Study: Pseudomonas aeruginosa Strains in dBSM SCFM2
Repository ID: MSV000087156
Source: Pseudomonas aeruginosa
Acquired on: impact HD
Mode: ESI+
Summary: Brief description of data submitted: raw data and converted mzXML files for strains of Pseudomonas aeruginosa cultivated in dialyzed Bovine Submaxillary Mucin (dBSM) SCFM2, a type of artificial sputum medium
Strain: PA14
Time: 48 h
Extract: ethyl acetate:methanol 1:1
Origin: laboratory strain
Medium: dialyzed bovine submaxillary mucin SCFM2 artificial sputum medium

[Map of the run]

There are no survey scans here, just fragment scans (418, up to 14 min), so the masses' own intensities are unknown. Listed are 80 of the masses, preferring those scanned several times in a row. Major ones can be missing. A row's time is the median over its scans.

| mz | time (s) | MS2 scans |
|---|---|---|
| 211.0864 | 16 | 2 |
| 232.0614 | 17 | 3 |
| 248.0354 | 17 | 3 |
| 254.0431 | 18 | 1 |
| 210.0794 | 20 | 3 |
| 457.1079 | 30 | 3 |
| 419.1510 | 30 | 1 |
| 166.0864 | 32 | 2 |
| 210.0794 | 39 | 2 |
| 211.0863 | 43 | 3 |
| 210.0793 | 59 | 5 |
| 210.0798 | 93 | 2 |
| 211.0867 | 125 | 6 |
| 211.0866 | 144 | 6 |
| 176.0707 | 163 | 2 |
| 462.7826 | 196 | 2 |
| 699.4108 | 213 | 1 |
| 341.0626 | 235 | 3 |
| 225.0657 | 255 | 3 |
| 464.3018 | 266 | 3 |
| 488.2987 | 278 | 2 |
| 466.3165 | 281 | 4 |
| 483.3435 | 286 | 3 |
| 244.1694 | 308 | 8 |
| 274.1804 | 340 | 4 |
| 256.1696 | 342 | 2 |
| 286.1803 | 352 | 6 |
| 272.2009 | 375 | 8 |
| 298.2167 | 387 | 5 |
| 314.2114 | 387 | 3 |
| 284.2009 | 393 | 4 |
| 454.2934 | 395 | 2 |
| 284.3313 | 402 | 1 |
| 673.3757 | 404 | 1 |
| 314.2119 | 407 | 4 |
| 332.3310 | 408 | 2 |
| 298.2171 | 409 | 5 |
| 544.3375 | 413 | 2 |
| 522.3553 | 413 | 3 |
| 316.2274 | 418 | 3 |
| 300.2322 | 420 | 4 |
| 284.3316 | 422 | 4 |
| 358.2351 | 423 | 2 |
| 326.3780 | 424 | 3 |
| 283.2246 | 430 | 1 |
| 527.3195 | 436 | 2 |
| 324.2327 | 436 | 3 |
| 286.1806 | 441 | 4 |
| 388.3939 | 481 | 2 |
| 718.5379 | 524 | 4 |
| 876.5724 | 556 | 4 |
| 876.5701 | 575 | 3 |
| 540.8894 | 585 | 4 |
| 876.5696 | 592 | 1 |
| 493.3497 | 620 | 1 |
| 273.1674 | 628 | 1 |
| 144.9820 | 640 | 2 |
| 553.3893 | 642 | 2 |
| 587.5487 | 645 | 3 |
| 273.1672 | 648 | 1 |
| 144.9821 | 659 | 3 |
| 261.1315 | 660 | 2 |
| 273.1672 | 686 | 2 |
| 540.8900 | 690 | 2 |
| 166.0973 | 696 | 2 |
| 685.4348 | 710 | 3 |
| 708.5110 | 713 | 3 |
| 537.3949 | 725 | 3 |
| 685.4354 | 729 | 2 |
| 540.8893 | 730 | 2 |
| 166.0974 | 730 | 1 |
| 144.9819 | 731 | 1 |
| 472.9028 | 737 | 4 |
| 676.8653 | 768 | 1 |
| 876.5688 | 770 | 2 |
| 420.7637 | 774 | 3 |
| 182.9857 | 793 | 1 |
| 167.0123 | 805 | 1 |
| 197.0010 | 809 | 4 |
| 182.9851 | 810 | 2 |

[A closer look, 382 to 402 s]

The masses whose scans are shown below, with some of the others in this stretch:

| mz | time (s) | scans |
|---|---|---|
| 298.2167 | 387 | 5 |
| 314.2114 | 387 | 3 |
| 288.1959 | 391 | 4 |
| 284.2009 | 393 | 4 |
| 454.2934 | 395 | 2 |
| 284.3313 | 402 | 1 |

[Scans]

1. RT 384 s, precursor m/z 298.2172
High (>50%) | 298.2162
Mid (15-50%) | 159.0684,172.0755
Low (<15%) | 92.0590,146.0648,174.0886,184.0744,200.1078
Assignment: Tentatively CCCCCCCCC=CCc1cc(=O)c2ccccc2[nH]1 or a related isomer (C20H27NO, [M+H]+). Class: Quinolines and derivatives.

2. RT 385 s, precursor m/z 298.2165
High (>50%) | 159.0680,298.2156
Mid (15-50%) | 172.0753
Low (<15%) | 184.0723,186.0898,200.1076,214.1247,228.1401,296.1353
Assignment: Tentatively CCCCCCCCC=CCc1cc(=O)c2ccccc2[nH]1 or a related isomer (C20H27NO, [M+H]+). Class: Quinolines and derivatives.

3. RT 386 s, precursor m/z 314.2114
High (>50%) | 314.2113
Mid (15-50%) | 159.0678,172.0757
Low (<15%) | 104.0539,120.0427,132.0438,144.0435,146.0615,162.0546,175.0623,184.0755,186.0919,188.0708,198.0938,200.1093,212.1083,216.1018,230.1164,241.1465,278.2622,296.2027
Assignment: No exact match. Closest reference: a known compound, CCCCCC=CCc1c(C)c(O)c2ccccc2[n+]1[O-] ([M+H]+ 286.1802), shifted by +28.0313 (+C2H4). Likely C20H27NO2, observed as [M+H]+. Treat the relationship as a lead only.

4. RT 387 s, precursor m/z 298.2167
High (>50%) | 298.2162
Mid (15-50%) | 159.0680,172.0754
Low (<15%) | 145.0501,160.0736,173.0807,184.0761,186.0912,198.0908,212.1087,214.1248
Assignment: Tentatively CCCCCCCCC=CCc1cc(=O)c2ccccc2[nH]1 or a related isomer (C20H27NO, [M+H]+).

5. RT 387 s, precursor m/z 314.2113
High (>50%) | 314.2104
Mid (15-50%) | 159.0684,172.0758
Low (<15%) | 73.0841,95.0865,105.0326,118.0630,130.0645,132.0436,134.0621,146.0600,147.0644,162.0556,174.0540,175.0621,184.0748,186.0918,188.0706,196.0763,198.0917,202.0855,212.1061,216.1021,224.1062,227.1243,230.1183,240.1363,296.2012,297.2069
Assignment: Precursor loses H2O to 296.2012. Ion C20H28NO2+, likely [M+H]+ of C20H27NO2; structure open. Class: Quinolines and derivatives.
Structure candidates for C20H27NO2 [M+H]+, most likely first:
  2-((Z)-undec-4'-enyl)-4-hydroxyquinoline N-oxide, CCCCCCC=CCCCc1cc(O)c2ccccc2[n+]1[O-] 0.44
  other 0.56

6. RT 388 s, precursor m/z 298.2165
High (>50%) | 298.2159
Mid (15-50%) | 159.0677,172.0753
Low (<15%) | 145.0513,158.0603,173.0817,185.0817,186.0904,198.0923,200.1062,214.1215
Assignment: Tentatively CCCCCCCCC=CCc1cc(=O)c2ccccc2[nH]1 or a related isomer (C20H27NO, [M+H]+). Class: Quinolines and derivatives.

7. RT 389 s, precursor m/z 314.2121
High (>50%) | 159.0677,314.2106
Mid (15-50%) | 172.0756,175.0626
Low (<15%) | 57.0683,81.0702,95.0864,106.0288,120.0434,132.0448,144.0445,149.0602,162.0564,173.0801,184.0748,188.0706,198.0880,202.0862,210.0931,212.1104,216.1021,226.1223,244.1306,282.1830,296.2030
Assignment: Ion C20H28NO2+, likely [M+H]+ of C20H27NO2; structure open.

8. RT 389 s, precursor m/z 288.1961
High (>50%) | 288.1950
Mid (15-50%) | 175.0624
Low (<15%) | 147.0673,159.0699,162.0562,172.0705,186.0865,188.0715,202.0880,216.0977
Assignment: Composition C18H26NO2+; not identified further. A better scan would help confirm this.

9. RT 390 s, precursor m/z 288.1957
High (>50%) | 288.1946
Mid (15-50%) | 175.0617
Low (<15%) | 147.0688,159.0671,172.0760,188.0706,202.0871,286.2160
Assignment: Composition C18H26NO2+; not identified further. Class: Quinolines and derivatives.

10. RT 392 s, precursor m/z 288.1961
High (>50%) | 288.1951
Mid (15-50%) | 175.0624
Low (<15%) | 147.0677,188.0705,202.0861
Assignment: Composition C18H26NO2+; not identified further. Class: Quinolines and derivatives.

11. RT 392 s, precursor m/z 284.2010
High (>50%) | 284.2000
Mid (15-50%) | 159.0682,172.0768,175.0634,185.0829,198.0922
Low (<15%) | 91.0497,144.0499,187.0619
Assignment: Composition C19H26NO+; not identified further. A better scan would help confirm this.

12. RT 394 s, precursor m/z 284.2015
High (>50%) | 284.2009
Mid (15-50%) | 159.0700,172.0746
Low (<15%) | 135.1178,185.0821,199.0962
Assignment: Composition C19H26NO+; not identified further. A better scan would help confirm this.

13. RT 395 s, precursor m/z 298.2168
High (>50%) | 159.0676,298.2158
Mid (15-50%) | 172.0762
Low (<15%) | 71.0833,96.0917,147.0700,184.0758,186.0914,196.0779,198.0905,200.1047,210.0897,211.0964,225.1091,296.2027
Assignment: Tentatively CCCCCCCCC=CCc1cc(=O)c2ccccc2[nH]1 or a related isomer (C20H27NO, [M+H]+). Class: Quinolines and derivatives.

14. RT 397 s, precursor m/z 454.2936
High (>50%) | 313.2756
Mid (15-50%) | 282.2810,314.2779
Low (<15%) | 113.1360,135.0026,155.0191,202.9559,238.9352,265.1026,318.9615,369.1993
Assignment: Composition C21H45NO7P+; not identified further. A better scan would help confirm this.

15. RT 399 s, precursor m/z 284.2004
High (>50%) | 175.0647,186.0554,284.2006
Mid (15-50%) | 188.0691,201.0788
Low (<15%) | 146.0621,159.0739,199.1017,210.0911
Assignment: Best ion formula, uncertain: C19H26NO+. A better scan would help confirm this. Some main peaks are unassigned, so the spectrum may be mixed.

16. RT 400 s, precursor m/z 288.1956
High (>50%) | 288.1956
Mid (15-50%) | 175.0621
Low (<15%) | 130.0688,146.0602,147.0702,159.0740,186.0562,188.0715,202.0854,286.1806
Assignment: Composition C18H26NO2+; not identified further.

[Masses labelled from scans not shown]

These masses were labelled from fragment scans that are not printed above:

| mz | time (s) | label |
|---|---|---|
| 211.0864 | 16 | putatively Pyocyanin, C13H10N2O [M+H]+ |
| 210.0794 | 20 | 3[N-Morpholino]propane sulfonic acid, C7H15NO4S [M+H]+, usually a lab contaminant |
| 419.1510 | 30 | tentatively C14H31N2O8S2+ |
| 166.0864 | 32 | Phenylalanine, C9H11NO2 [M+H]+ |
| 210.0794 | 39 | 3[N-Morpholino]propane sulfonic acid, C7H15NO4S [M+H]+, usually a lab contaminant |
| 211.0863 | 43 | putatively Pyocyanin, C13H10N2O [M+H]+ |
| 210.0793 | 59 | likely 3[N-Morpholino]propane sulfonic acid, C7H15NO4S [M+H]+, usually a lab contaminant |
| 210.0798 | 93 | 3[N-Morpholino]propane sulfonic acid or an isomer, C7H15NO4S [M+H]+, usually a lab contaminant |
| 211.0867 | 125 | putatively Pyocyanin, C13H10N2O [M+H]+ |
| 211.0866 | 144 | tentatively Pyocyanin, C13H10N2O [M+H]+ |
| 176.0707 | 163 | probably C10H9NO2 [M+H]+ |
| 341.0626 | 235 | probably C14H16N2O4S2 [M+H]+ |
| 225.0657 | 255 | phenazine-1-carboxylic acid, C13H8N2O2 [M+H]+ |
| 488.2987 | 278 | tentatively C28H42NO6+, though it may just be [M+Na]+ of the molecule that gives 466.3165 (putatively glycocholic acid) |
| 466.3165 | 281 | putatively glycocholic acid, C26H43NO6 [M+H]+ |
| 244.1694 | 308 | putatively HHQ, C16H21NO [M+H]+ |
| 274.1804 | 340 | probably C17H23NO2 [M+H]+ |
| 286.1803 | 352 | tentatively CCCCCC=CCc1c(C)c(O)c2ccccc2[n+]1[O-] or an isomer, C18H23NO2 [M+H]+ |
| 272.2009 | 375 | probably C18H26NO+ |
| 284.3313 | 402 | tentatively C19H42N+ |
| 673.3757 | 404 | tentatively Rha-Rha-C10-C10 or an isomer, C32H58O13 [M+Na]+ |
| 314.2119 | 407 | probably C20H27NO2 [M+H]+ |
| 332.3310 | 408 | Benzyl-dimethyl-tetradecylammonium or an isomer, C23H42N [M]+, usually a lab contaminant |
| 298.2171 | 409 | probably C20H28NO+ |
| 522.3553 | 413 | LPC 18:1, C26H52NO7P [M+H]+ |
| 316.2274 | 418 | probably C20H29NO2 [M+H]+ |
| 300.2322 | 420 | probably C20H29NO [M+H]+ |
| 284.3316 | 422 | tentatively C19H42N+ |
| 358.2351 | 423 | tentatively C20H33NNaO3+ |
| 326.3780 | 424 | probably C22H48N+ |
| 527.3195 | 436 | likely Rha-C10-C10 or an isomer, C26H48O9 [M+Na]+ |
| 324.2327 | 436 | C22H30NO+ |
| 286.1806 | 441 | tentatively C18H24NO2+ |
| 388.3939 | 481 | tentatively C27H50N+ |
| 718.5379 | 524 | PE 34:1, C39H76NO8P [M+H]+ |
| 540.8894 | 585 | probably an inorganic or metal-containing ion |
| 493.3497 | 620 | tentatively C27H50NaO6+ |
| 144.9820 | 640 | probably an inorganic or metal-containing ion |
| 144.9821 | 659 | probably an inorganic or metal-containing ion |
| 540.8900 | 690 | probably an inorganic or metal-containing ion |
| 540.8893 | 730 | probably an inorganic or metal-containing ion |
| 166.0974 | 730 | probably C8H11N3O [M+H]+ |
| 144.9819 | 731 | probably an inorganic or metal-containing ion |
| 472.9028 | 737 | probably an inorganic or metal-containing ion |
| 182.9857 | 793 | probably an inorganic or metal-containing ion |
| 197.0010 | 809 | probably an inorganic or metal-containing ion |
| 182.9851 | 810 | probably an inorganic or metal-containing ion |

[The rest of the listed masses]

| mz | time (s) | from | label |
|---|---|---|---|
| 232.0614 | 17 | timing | probably [M+Na]+ of the molecule that gives 210.0794 (3[N-Morpholino]propane sulfonic acid), usually a lab contaminant |
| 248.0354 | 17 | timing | probably [M+K]+ of the molecule that gives 210.0794 (3[N-Morpholino]propane sulfonic acid), usually a lab contaminant |
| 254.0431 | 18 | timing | probably [M+2Na-H]+ of the molecule that gives 210.0794 (3[N-Morpholino]propane sulfonic acid), usually a lab contaminant |
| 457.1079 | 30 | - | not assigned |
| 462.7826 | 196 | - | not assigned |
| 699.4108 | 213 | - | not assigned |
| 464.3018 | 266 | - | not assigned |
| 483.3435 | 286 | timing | probably [M+NH4]+ of the molecule that gives 466.3165 (putatively glycocholic acid) |
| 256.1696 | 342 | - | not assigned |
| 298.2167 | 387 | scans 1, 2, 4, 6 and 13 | tentatively CCCCCCCCC=CCc1cc(=O)c2ccccc2[nH]1 or an isomer, C20H27NO [M+H]+ |
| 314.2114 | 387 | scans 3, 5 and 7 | probably C20H27NO2 [M+H]+ |
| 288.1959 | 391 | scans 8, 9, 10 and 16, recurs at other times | probably C18H26NO2+ (perhaps background, or a peak's tail) |
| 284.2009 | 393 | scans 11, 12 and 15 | probably C19H26NO+ |
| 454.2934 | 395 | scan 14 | probably C21H45NO7P+ |
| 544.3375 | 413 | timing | probably [M+Na]+ of the molecule that gives 522.3553 (LPC 18:1) |
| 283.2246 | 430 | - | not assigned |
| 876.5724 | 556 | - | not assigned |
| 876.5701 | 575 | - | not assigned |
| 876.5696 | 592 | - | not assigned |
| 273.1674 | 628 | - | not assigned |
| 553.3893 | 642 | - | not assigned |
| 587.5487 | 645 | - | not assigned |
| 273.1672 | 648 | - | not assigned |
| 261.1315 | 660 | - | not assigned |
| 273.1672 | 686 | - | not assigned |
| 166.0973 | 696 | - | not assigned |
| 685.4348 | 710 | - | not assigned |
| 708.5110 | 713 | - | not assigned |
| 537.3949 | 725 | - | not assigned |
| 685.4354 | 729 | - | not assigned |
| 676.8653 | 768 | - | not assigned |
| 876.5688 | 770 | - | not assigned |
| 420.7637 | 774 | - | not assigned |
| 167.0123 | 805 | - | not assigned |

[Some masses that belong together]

- At 20 s, 4 masses probably come from one molecule, 3[N-Morpholino]propane sulfonic acid (C7H15NO4S), usually a lab contaminant: 210.0794 [M+H]+, 232.0614 [M+Na]+, 248.0354 [M+K]+ and 254.0431 [M+2Na-H]+.
- At 281 s, 2 masses probably come from one molecule, putatively glycocholic acid (C26H43NO6): 466.3165 [M+H]+ and 483.3435 [M+NH4]+.
- At 413 s, 2 masses probably come from one molecule, LPC 18:1 (C26H52NO7P): 522.3553 [M+H]+ and 544.3375 [M+Na]+.